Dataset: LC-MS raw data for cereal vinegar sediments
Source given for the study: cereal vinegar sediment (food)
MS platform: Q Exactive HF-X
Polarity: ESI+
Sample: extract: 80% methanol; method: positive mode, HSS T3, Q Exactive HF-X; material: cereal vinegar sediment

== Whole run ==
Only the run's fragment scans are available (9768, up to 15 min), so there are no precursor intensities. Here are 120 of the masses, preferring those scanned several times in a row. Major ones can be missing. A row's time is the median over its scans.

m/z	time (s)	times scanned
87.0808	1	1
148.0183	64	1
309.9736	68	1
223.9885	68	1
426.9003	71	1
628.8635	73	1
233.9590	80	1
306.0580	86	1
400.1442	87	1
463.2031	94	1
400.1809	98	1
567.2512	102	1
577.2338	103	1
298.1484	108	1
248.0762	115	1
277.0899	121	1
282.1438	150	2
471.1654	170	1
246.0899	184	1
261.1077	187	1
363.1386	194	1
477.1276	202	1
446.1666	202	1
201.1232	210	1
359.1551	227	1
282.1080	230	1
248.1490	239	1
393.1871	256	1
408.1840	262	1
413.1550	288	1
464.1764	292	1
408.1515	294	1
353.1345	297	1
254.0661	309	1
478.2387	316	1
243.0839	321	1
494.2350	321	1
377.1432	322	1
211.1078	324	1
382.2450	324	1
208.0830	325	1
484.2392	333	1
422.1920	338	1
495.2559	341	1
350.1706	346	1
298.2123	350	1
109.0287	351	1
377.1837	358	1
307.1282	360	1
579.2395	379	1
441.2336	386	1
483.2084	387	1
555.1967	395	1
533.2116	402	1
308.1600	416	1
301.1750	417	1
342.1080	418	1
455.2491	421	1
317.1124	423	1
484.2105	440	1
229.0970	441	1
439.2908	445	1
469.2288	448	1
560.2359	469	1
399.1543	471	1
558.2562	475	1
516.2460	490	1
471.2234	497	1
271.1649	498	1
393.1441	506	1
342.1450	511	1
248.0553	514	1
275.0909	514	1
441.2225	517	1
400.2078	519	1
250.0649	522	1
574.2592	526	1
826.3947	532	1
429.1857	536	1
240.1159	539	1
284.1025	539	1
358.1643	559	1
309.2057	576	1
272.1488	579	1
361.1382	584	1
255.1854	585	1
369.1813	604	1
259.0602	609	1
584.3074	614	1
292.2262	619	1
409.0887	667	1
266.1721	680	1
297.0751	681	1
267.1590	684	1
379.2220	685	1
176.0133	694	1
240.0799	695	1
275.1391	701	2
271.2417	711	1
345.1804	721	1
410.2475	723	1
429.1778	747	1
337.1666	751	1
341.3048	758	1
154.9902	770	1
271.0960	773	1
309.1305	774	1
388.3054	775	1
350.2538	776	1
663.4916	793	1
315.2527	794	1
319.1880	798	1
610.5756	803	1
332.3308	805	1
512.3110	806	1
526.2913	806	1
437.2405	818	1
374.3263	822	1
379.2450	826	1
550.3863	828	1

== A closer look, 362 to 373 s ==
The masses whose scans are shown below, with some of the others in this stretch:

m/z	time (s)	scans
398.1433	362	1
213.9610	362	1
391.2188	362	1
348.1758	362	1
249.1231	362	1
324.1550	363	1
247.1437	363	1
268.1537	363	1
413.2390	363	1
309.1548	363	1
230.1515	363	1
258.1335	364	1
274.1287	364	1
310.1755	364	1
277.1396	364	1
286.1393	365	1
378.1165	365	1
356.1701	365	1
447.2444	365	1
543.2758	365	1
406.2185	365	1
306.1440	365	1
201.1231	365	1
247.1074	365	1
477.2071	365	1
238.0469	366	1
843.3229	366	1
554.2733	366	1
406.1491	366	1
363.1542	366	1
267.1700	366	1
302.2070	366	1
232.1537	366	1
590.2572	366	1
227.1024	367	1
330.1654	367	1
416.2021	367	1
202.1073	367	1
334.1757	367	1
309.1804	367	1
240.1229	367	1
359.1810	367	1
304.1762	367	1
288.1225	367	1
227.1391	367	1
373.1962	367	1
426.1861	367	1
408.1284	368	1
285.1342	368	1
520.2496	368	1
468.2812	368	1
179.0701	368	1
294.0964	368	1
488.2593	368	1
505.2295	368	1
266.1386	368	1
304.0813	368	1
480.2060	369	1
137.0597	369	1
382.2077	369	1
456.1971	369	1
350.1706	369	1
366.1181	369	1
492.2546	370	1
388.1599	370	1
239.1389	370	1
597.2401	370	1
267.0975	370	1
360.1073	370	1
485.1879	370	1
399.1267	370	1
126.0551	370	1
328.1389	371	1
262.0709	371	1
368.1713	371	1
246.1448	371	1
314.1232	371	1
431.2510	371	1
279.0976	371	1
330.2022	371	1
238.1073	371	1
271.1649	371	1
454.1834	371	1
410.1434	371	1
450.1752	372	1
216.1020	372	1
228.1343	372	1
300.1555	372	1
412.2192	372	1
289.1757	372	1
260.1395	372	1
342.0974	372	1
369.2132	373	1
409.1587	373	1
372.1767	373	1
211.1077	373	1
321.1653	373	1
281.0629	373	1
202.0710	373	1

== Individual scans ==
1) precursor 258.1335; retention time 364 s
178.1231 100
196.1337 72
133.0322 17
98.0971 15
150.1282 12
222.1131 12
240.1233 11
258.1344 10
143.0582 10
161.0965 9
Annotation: Ion C12H20NO5+, likely [M+H]+ of C12H19NO5; structure open. Estimated probability 0.86.
Annotated peaks:
  98.0971: C6H12N+
  150.1282: C10H16N+
  161.0965: C11H13O+
  178.1231: C11H16NO+ (CH4O4 lost)
  196.1337: C11H18NO2+ (CH2O3 lost)
  222.1131: C12H16NO3+ (2 H2O lost)
  240.1233: C12H18NO4+ (H2O lost)
  258.1344: C12H20NO5+ precursor

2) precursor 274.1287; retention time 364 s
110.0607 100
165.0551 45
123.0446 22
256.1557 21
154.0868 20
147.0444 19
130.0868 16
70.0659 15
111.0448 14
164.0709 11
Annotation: Ion C12H20NO6+, likely [M+H]+ of C12H19NO6; structure open. Estimated probability 0.83.
Annotated peaks:
  70.0659: C4H8N+
  110.0607: C6H8NO+
  111.0448: C6H7O2+
  123.0446: C7H7O2+
  130.0868: C6H12NO2+
  147.0444: C9H7O2+
  154.0868: C8H12NO2+
  164.0709: C9H10NO2+
  165.0551: C9H9O3+

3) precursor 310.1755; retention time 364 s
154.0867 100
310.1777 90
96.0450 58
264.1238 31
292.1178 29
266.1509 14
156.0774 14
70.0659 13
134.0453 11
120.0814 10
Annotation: Ion C15H24N3O4+, likely [M+H]+ of C15H23N3O4; structure open. Estimated probability 0.72.
Annotated peaks:
  70.0659: C4H8N+
  96.0450: C5H6NO+
  120.0814: C8H10N+
  134.0453: C4H8NO4+
  154.0867: C8H12NO2+
  156.0774: C6H10N3O2+
  264.1238: C14H18NO4+ (CH6N2 lost)
  266.1509: C13H20N3O3+ (C2H4O lost)
  310.1777: C15H24N3O4+ precursor

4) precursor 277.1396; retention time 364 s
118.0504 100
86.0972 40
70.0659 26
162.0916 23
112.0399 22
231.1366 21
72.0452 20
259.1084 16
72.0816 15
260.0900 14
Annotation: Ion C11H21N2O6+, likely [M+H]+ of C11H20N2O6; structure open. Estimated probability 1.00. Likely class: Carboxylic acids and derivatives.
Annotated peaks:
  70.0659: C4H8N+
  72.0452: C3H6NO+
  72.0816: C4H10N+
  86.0972: C5H12N+
  112.0399: C5H6NO2+
  118.0504: C4H8NO3+
  162.0916: C10H12NO+

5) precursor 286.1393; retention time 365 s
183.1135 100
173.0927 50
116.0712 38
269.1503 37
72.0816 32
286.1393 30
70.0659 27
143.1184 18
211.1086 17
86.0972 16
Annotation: Ion C12H20N3O5+, likely [M+H]+ of C12H19N3O5; structure open. Estimated probability 0.97.
Annotated peaks:
  70.0659: C4H8N+
  72.0816: C4H10N+
  86.0972: C5H12N+
  116.0712: C5H10NO2+
  143.1184: C7H15N2O+
  173.0927: C7H13N2O3+
  183.1135: C9H15N2O2+
  211.1086: C10H15N2O3+ (C2H5NO2 lost)
  286.1393: C12H20N3O5+ precursor

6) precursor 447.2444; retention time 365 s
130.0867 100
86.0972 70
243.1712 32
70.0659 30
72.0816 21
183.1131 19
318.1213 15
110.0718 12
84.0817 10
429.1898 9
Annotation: Ion C19H35N4O8+, likely [M+H]+ of C19H34N4O8; structure open. This scan alone may not settle the call. Estimated probability 0.76.
Annotated peaks:
  70.0659: C4H8N+
  72.0816: C4H10N+
  84.0817: C5H10N+
  86.0972: C5H12N+
  110.0718: C5H8N3+
  130.0867: C6H12NO2+
  183.1131: C9H15N2O2+
  243.1712: C12H23N2O3+
  318.1213: C16H18N2O5+•

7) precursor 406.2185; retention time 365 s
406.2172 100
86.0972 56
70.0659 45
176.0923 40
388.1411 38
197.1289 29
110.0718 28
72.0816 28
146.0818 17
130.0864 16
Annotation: Candidate ion formulas, none certain: C17H32N3O8+, score 0.16. By mass alone: 146.0818 C6H12NO3+, 130.0864 C6H12NO2+, 110.0718 C5H8N3+, 86.0972 C5H12N+, 72.0816 C4H10N+, 70.0659 C4H8N+.

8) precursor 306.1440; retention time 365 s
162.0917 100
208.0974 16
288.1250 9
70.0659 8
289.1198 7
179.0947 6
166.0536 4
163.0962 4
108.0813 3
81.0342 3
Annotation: Candidate ion formulas, none certain: C15H20N3O4+, score 0.83. If right, neutral C15H19N3O4, [M+H]+. Assuming C15H20N3O4+: fragment formulas: 289.1198 C15H17N2O4+, 208.0974 C11H14NO3+, 162.0917 C10H12NO+, 70.0659 C4H8N+.

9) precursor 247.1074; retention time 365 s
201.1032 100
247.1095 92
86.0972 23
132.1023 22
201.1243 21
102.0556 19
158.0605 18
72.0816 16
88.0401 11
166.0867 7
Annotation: Ion C13H15N2O3+, likely [M+H]+ of C13H14N2O3; structure open. Estimated probability 0.91. Likely class: Carboxylic acids and derivatives.
Ranked candidates for C13H14N2O3 [M+H]+:
  CC1NC(C(=O)O)CC12C(=O)Nc1ccccc12 (in silico) 0.13
  none of these 0.87
Annotated peaks:
  72.0816: C4H10N+
  88.0401: C3H6NO2+
  102.0556: C4H8NO2+
  158.0605: C10H8NO+ (C3H7NO2 lost)
  166.0867: C9H12NO2+ (C4H3NO lost)
  201.1032: C12H13N2O+ (CH2O2 lost)
  247.1095: C13H15N2O3+ precursor

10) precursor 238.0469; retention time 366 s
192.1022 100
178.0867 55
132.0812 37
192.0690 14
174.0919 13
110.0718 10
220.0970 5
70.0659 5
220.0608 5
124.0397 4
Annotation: Not annotated.

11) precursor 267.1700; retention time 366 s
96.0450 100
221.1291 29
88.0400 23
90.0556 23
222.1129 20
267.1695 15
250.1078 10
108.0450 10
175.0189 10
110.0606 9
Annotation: Ion C14H23N2O3+, likely [M+H]+ of C14H22N2O3; structure open. Estimated probability 0.75.
Annotated peaks:
  88.0400: C3H6NO2+
  90.0556: C3H8NO2+
  96.0450: C5H6NO+
  108.0450: C6H6NO+
  110.0606: C6H8NO+
  221.1291: C12H17N2O2+ (C2H6O lost)
  222.1129: C12H16NO3+ (C2H7N lost)
  267.1695: C14H23N2O3+ precursor

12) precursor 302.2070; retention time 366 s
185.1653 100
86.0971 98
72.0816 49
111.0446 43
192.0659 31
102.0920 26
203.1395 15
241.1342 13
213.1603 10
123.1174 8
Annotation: Ion C14H28N3O4+, likely [M+H]+ of C14H27N3O4; structure open. Estimated probability 0.93.
Ranked candidates for C14H27N3O4 [M+H]+:
  Ile-Val-Ala, CCC(C)C(N)C(=O)NC(C(=O)NC(C)C(=O)O)C(C)C 0.23
  Val-Ile-Ala, CCC(C)C(NC(=O)C(N)C(C)C)C(=O)NC(C)C(=O)O 0.04
  Leu-Val-Ala, CC(C)CC(N)C(=O)NC(C(=O)NC(C)C(=O)O)C(C)C 0.03
  none of these 0.70
Annotated peaks:
  72.0816: C4H10N+
  86.0971: C5H12N+
  102.0920: C5H12NO+
  111.0446: C6H7O2+
  123.1174: C9H15+
  185.1653: C10H21N2O+
  203.1395: C9H19N2O3+ (C5H9NO lost)
  213.1603: C11H21N2O2+ (C3H7NO2 lost)

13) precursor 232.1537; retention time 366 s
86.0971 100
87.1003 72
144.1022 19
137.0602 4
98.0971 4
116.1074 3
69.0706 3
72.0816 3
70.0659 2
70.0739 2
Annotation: Ion formula C11H22NO4+; adduct and structure open. Estimated probability 1.00. Likely class: Carboxylic acids and derivatives.
Annotated peaks:
  86.0971: C5H12N+
  144.1022: C7H14NO2+ (C4H8O2 lost)

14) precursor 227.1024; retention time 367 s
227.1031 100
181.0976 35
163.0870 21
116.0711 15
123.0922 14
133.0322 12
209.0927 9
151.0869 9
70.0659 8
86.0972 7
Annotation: Ion formula C10H15N2O4+; adduct and structure open. Estimated probability 1.00.
Annotated peaks:
  70.0659: C4H8N+
  86.0972: C5H12N+
  116.0711: C5H10NO2+
  123.0922: C7H11N2+
  151.0869: C8H11N2O+ (C2H4O3 lost)
  163.0870: C9H11N2O+ (CH2O2 + H2O lost)
  181.0976: C9H13N2O2+ (CH2O2 lost)
  209.0927: C10H13N2O3+ (H2O lost)
  227.1031: C10H15N2O4+ precursor

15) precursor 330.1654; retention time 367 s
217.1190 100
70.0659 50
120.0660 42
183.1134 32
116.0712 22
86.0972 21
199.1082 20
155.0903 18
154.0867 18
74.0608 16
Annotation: Ion C14H24N3O6+, likely [M+H]+ of C14H23N3O6; structure open. Estimated probability 0.99.
Annotated peaks:
  70.0659: C4H8N+
  74.0608: C3H8NO+
  86.0972: C5H12N+
  116.0712: C5H10NO2+
  120.0660: C4H10NO3+
  154.0867: C8H12NO2+
  183.1134: C9H15N2O2+
  199.1082: C9H15N2O3+
  217.1190: C9H17N2O4+

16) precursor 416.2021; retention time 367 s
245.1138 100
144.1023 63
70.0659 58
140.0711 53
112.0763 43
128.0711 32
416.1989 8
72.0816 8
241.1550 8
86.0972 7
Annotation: Ion C18H30N3O8+, likely [M+H]+ of C18H29N3O8; structure open. Estimated probability 0.99.
Annotated peaks:
  70.0659: C4H8N+
  72.0816: C4H10N+
  86.0972: C5H12N+
  112.0763: C6H10NO+
  128.0711: C6H10NO2+
  140.0711: C7H10NO2+
  144.1023: C7H14NO2+
  241.1550: C12H21N2O3+
  245.1138: C10H17N2O5+

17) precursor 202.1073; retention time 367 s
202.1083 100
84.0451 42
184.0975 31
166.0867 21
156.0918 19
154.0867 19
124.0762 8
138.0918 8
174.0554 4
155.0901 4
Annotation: Ion formula C9H16NO4+; adduct and structure open. Estimated probability 0.99.
Annotated peaks:
  84.0451: C4H6NO+
  124.0762: C7H10NO+ (C2H6O3 lost)
  138.0918: C8H12NO+ (CH2O2 + H2O lost)
  154.0867: C8H12NO2+ (CH4O2 lost)
  166.0867: C9H12NO2+ (2 H2O lost)
  184.0975: C9H14NO3+ (H2O lost)
  202.1083: C9H16NO4+ precursor

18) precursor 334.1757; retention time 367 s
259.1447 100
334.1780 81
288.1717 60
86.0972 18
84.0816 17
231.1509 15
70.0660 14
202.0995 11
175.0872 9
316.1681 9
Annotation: Ion C17H24N3O4+, likely [M+H]+ of C17H23N3O4; structure open. Estimated probability 0.76.
Annotated peaks:
  70.0660: C4H8N+
  84.0816: C5H10N+
  86.0972: C5H12N+
  175.0872: C10H11N2O+
  202.0995: C13H14O2+•
  231.1509: C14H19N2O+
  259.1447: C15H19N2O2+ (C2H5NO2 lost)
  288.1717: C16H22N3O2+ (CH2O2 lost)
  334.1780: C17H24N3O4+ precursor

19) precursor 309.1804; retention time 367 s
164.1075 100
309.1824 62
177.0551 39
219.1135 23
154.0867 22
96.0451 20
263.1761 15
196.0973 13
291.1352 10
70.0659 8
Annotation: Tentative composition C16H25N2O4+. Estimated probability 0.82.
Annotated peaks:
  70.0659: C4H8N+
  96.0451: C5H6NO+
  154.0867: C8H12NO2+
  164.1075: C10H14NO+
  177.0551: C10H9O3+
  196.0973: C10H14NO3+
  219.1135: C12H15N2O2+ (C4H10O2 lost)
  263.1761: C15H23N2O2+ (CH2O2 lost)
  309.1824: C16H25N2O4+ precursor

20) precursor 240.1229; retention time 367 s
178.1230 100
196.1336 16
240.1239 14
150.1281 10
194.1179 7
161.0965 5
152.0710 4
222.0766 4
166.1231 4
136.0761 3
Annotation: Ion C12H18NO4+, likely [M+H]+ of C12H17NO4; structure open. Estimated probability 0.91.
Annotated peaks:
  150.1281: C10H16N+ (C2H2O4 lost)
  152.0710: C8H10NO2+ (C4H8O2 lost)
  161.0965: C11H13O+ (CH5NO3 lost)
  178.1230: C11H16NO+ (CH2O3 lost)
  194.1179: C11H16NO2+ (CH2O2 lost)
  196.1336: C11H18NO2+ (CO2 lost)
  240.1239: C12H18NO4+ precursor

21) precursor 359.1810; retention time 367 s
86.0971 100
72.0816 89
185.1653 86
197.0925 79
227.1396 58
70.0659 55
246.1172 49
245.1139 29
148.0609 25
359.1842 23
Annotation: Tentative composition C16H27N2O7+. Another ion of the same compound would help confirm this. Estimated probability 0.72.
Annotated peaks:
  70.0659: C4H8N+
  72.0816: C4H10N+
  86.0971: C5H12N+
  148.0609: C5H10NO4+
  185.1653: C10H21N2O+
  197.0925: C9H13N2O3+
  227.1396: C11H19N2O3+
  245.1139: C10H17N2O5+
  359.1842: C16H27N2O7+ precursor

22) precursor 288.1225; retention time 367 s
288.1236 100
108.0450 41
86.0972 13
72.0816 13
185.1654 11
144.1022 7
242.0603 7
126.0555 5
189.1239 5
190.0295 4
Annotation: Tentative composition C16H18NO4+. Estimated probability 0.65.
Annotated peaks:
  72.0816: C4H10N+
  86.0972: C5H12N+
  108.0450: C6H6NO+
  126.0555: C6H8NO2+
  288.1236: C16H18NO4+ precursor

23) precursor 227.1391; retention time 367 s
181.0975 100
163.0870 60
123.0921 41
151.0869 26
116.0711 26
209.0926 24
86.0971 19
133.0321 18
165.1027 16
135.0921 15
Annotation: Ion formula C11H19N2O3+; adduct and structure open. Estimated probability 0.97.
Annotated peaks:
  86.0971: C5H12N+
  116.0711: C5H10NO2+
  123.0921: C7H11N2+
  135.0921: C8H11N2+ (C3H8O3 lost)
  151.0869: C8H11N2O+ (C3H8O2 lost)
  163.0870: C9H11N2O+
  165.1027: C9H13N2O+ (C2H6O2 lost)
  181.0975: C9H13N2O2+ (C2H6O lost)

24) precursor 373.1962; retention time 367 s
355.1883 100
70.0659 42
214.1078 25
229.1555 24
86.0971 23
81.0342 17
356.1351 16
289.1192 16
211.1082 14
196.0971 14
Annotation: Ion C17H29N2O7+, likely [M+H]+ of C17H28N2O7; structure open. Estimated probability 0.85.
Annotated peaks:
  70.0659: C4H8N+
  81.0342: C5H5O+
  86.0971: C5H12N+
  196.0971: C10H14NO3+
  211.1082: C10H15N2O3+
  214.1078: C10H16NO4+
  229.1555: C11H21N2O3+
  289.1192: C15H17N2O4+
  355.1883: C17H27N2O6+ (H2O lost)

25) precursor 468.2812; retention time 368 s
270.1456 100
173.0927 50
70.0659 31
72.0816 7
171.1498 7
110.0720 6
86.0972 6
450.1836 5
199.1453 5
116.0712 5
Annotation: Ion C22H38N5O6+, likely [M+H]+ of C22H37N5O6; structure open. Estimated probability 0.98. Likely class: Polypeptides.
Annotated peaks:
  70.0659: C4H8N+
  72.0816: C4H10N+
  86.0972: C5H12N+
  110.0720: C5H8N3+
  116.0712: C5H10NO2+
  171.1498: C9H19N2O+
  173.0927: C7H13N2O3+
  199.1453: C10H19N2O2+
  270.1456: C12H20N3O4+

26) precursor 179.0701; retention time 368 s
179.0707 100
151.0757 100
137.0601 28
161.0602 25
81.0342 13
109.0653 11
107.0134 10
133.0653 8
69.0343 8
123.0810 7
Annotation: Ion formula C10H11O3+; adduct and structure open. Estimated probability 0.99.
Annotated peaks:
  69.0343: C4H5O+
  81.0342: C5H5O+ (C5H6O2 lost)
  109.0653: C7H9O+ (C3H2O2 lost)
  123.0810: C8H11O+ (C2O2 lost)
  133.0653: C9H9O+ (CH2O2 lost)
  137.0601: C8H9O2+ (C2H2O lost)
  151.0757: C9H11O2+ (CO lost)
  161.0602: C10H9O2+ (H2O lost)
  179.0707: C10H11O3+ precursor

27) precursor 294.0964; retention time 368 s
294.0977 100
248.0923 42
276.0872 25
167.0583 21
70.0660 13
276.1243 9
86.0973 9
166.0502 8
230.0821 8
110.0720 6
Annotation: Ion formula C14H16NO6+; adduct and structure open. Estimated probability 0.98.
Annotated peaks:
  70.0660: C4H8N+
  166.0502: C8H8NO3+
  167.0583: C8H9NO3+•
  230.0821: C13H12NO3+ (CH2O2 + H2O lost)
  248.0923: C13H14NO4+ (CH2O2 lost)
  276.0872: C14H14NO5+ (H2O lost)
  294.0977: C14H16NO6+ precursor

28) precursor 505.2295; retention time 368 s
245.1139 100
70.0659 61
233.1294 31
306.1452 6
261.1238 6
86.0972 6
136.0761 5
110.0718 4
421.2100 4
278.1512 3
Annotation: Ion C24H33N4O8+, likely [M+H]+ of C24H32N4O8; structure open. Estimated probability 0.99. Likely class: Polypeptides.
Ranked candidates for C24H32N4O8 [M+H]+:
  O=C(O)CCC(NC(=O)C1CCCN1C(=O)C(Cc1ccc(O)cc1)NC(=O)C1CCCN1)C(=O)O (in silico) 0.16
  none of these 0.84
Annotated peaks:
  70.0659: C4H8N+
  86.0972: C5H12N+
  136.0761: C8H10NO+
  233.1294: C13H17N2O2+
  245.1139: C10H17N2O5+
  261.1238: C14H17N2O3+
  306.1452: C15H20N3O4+

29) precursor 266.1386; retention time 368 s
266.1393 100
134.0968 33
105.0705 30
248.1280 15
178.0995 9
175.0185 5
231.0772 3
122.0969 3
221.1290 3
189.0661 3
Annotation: Ion formula C14H20NO4+; adduct and structure open. Estimated probability 1.00.
Annotated peaks:
  105.0705: C8H9+
  122.0969: C8H12N+
  134.0968: C9H12N+
  178.0995: C11H14O2+•
  266.1393: C14H20NO4+ precursor

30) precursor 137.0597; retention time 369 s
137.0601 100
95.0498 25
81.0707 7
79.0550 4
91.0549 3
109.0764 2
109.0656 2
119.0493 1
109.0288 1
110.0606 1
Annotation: Ion formula C8H9O2+; adduct and structure open. Estimated probability 1.00.
Annotated peaks:
  79.0550: C6H7+ (C2H2O2 lost)
  81.0707: C6H9+ (C2O2 lost)
  91.0549: C7H7+ (CH2O2 lost)
  95.0498: C6H7O+ (C2H2O lost)
  109.0288: C6H5O2+ (C2H4 lost)
  109.0656: C7H9O+ (CO lost)
  119.0493: C8H7O+ (H2O lost)
  137.0601: C8H9O2+ precursor

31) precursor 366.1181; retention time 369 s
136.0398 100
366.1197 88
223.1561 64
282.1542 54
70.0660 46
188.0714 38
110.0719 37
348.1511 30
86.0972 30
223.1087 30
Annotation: By mass alone: 110.0719 C5H8N3+, 86.0972 C5H12N+.

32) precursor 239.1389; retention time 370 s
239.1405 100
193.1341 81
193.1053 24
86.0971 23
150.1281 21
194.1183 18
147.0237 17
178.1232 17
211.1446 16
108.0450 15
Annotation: Ion formula C12H19N2O3+; adduct and structure open. Estimated probability 0.98. Likely class: Carboxylic acids and derivatives. May be an in-source fragment.
Annotated peaks:
  86.0971: C5H12N+
  108.0450: C6H6NO+
  150.1281: C10H16N+ (C2H3NO3 lost)
  178.1232: C11H16NO+ (CH3NO2 lost)
  193.1341: C11H17N2O+ (CH2O2 lost)
  194.1183: C11H16NO2+ (CH3NO lost)
  211.1446: C11H19N2O2+ (CO lost)
  239.1405: C12H19N2O3+ precursor

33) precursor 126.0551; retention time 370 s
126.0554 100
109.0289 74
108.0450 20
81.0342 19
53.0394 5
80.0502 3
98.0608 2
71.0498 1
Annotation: Ion formula C6H8NO2+; adduct and structure open. Estimated probability 0.99.
Annotated peaks:
  53.0394: C4H5+ (C2H3NO2 lost)
  80.0502: C5H6N+ (CH2O2 lost)
  81.0342: C5H5O+ (CH3NO lost)
  108.0450: C6H6NO+ (H2O lost)
  109.0289: C6H5O2+ (NH3 lost)
  126.0554: C6H8NO2+ precursor

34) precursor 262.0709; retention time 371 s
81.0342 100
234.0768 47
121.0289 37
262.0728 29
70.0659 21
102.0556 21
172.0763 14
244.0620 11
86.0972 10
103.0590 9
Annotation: Ion formula C13H12NO5+; adduct and structure open. Estimated probability 1.00.
Annotated peaks:
  81.0342: C5H5O+
  121.0289: C7H5O2+
  172.0763: C11H10NO+ (C2H2O4 lost)
  234.0768: C12H12NO4+ (CO lost)
  244.0620: C13H10NO4+ (H2O lost)
  262.0728: C13H12NO5+ precursor

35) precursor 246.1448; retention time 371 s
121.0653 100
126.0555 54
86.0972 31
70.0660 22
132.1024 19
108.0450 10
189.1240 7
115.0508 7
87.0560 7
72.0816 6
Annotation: Ion C10H20N3O4+, likely [M+H]+ of C10H19N3O4; structure open. Estimated probability 0.97.
Annotated peaks:
  70.0660: C4H8N+
  72.0816: C4H10N+
  86.0972: C5H12N+
  87.0560: C3H7N2O+
  108.0450: C6H6NO+
  115.0508: C4H7N2O2+
  121.0653: C8H9O+
  126.0555: C6H8NO2+
  132.1024: C6H14NO2+
  189.1240: C8H17N2O3+ (C2H3NO lost)

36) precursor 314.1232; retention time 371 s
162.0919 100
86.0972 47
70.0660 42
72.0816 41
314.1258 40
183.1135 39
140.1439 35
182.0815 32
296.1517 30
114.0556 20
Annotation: Tentative composition C14H20NO7+. Estimated probability 0.84.
Annotated peaks:
  70.0660: C4H8N+
  72.0816: C4H10N+
  86.0972: C5H12N+
  114.0556: C5H8NO2+
  162.0919: C10H12NO+
  182.0815: C9H12NO3+
  314.1258: C14H20NO7+ precursor

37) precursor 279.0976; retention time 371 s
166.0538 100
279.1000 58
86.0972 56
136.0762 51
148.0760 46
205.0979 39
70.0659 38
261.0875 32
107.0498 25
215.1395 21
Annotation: Tentative composition C13H15N2O5+. Estimated probability 0.90. Likely class: Carboxylic acids and derivatives.
Annotated peaks:
  70.0659: C4H8N+
  107.0498: C7H7O+
  136.0762: C8H10NO+
  148.0760: C9H10NO+
  166.0538: C11H6N2+•
  205.0979: C11H13N2O2+ (C2H2O3 lost)
  261.0875: C13H13N2O4+ (H2O lost)
  279.1000: C13H15N2O5+ precursor

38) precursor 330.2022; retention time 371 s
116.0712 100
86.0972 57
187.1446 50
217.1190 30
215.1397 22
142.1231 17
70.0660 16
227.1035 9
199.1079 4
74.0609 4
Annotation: Ion formula C15H28N3O5+; adduct and structure open. Estimated probability 1.00. Likely class: Carboxylic acids and derivatives. May be an in-source fragment.
Annotated peaks:
  70.0660: C4H8N+
  74.0609: C3H8NO+
  86.0972: C5H12N+
  116.0712: C5H10NO2+
  142.1231: C8H16NO+
  187.1446: C9H19N2O2+
  199.1079: C9H15N2O3+
  215.1397: C10H19N2O3+
  217.1190: C9H17N2O4+
  227.1035: C10H15N2O4+

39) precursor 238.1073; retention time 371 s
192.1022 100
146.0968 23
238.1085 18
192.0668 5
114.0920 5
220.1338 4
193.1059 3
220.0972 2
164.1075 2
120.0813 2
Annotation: Ion C12H16NO4+, likely [M+H]+ of C12H15NO4; structure open. Estimated probability 0.97. Likely class: Carboxylic acids and derivatives.
Annotated peaks:
  114.0920: C6H12NO+
  146.0968: C10H12N+ (C2H4O4 lost)
  192.0668: C10H10NO3+ (C2H6O lost)
  192.1022: C11H14NO2+ (CH2O2 lost)
  238.1085: C12H16NO4+ precursor

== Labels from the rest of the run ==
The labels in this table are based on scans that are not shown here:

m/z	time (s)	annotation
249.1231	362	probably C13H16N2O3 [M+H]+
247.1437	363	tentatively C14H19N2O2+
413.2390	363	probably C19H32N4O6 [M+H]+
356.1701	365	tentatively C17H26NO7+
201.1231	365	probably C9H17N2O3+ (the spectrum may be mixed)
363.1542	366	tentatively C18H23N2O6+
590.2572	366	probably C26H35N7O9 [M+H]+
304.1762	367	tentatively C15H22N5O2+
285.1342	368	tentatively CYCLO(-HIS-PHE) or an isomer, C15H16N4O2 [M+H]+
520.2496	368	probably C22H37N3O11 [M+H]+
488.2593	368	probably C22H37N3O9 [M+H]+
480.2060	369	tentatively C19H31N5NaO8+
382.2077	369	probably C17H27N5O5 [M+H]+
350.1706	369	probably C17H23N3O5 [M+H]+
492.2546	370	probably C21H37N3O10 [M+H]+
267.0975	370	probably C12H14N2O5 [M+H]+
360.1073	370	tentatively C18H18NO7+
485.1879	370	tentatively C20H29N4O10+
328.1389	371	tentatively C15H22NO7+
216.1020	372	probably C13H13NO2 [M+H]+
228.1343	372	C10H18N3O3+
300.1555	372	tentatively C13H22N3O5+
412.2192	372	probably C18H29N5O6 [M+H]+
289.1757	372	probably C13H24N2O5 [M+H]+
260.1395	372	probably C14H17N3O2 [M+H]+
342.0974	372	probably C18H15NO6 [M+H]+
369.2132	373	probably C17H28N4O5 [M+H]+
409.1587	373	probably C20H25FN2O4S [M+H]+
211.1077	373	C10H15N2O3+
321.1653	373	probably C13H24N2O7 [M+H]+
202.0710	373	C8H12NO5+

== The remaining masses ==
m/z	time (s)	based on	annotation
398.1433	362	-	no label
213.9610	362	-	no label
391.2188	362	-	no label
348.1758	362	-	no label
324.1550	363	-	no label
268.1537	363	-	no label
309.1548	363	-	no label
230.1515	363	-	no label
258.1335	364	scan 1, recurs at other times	probably C12H19NO5 [M+H]+ (perhaps background, or a peak's tail)
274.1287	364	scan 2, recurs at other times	probably C12H19NO6 [M+H]+ (perhaps background, or a peak's tail)
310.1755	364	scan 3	probably C15H23N3O4 [M+H]+
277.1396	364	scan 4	probably C11H20N2O6 [M+H]+
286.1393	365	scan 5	probably C12H19N3O5 [M+H]+
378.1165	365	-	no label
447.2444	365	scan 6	probably C19H34N4O8 [M+H]+
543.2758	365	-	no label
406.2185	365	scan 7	no label
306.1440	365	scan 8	no label
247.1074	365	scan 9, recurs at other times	probably C13H14N2O3 [M+H]+ (perhaps background, or a peak's tail)
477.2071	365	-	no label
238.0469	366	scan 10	no label
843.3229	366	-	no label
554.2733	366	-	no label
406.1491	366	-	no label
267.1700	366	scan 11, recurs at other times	probably C14H22N2O3 [M+H]+ (perhaps background, or a peak's tail)
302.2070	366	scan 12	probably C14H27N3O4 [M+H]+
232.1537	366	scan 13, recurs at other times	C11H22NO4+ (perhaps background, or a peak's tail)
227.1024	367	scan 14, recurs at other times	C10H15N2O4+ (perhaps background, or a peak's tail)
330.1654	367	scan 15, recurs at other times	probably C14H23N3O6 [M+H]+ (perhaps background, or a peak's tail)
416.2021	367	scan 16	probably C18H29N3O8 [M+H]+
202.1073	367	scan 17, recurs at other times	C9H16NO4+ (perhaps background, or a peak's tail)
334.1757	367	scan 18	probably C17H23N3O4 [M+H]+
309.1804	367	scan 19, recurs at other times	tentatively C16H25N2O4+ (perhaps background, or a peak's tail)
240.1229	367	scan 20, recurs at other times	probably C12H17NO4 [M+H]+ (perhaps background, or a peak's tail)
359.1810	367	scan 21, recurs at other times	tentatively C16H27N2O7+ (perhaps background, or a peak's tail)
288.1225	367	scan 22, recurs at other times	tentatively C16H18NO4+ (perhaps background, or a peak's tail)
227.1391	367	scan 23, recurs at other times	C11H19N2O3+ (perhaps background, or a peak's tail)
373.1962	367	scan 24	probably C17H28N2O7 [M+H]+
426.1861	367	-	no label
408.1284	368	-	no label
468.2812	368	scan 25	probably C22H37N5O6 [M+H]+
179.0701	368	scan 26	C10H11O3+
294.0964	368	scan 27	C14H16NO6+
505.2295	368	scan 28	probably C24H32N4O8 [M+H]+
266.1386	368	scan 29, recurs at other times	C14H20NO4+ (perhaps background, or a peak's tail)
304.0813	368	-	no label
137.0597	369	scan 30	C8H9O2+
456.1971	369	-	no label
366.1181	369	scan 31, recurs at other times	no label (perhaps background, or a peak's tail)
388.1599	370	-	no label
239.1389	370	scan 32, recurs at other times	C12H19N2O3+ (perhaps background, or a peak's tail)
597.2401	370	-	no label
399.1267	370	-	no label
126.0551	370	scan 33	C6H8NO2+
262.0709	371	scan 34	C13H12NO5+
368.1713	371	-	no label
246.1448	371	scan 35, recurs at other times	probably C10H19N3O4 [M+H]+ (perhaps background, or a peak's tail)
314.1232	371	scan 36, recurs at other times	tentatively C14H20NO7+ (perhaps background, or a peak's tail)
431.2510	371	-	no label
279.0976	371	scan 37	tentatively C13H15N2O5+
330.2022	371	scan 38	C15H28N3O5+
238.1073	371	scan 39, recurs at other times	probably C12H15NO4 [M+H]+ (perhaps background, or a peak's tail)
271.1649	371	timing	probably [M+H-H2O]+ of the molecule that gives 289.1757 (C13H24N2O5)
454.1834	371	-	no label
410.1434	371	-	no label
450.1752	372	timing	probably [M+K]+ of the molecule that gives 412.2192 (C18H29N5O6)
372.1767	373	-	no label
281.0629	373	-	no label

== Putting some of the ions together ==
- At 372 s, 2 masses probably come from one molecule, C18H29N5O6: 412.2192 [M+H]+ and 450.1752 [M+K]+.
- At 372 s, 2 masses probably come from one molecule, C13H24N2O5: 289.1757 [M+H]+ and 271.1649 [M+H-H2O]+.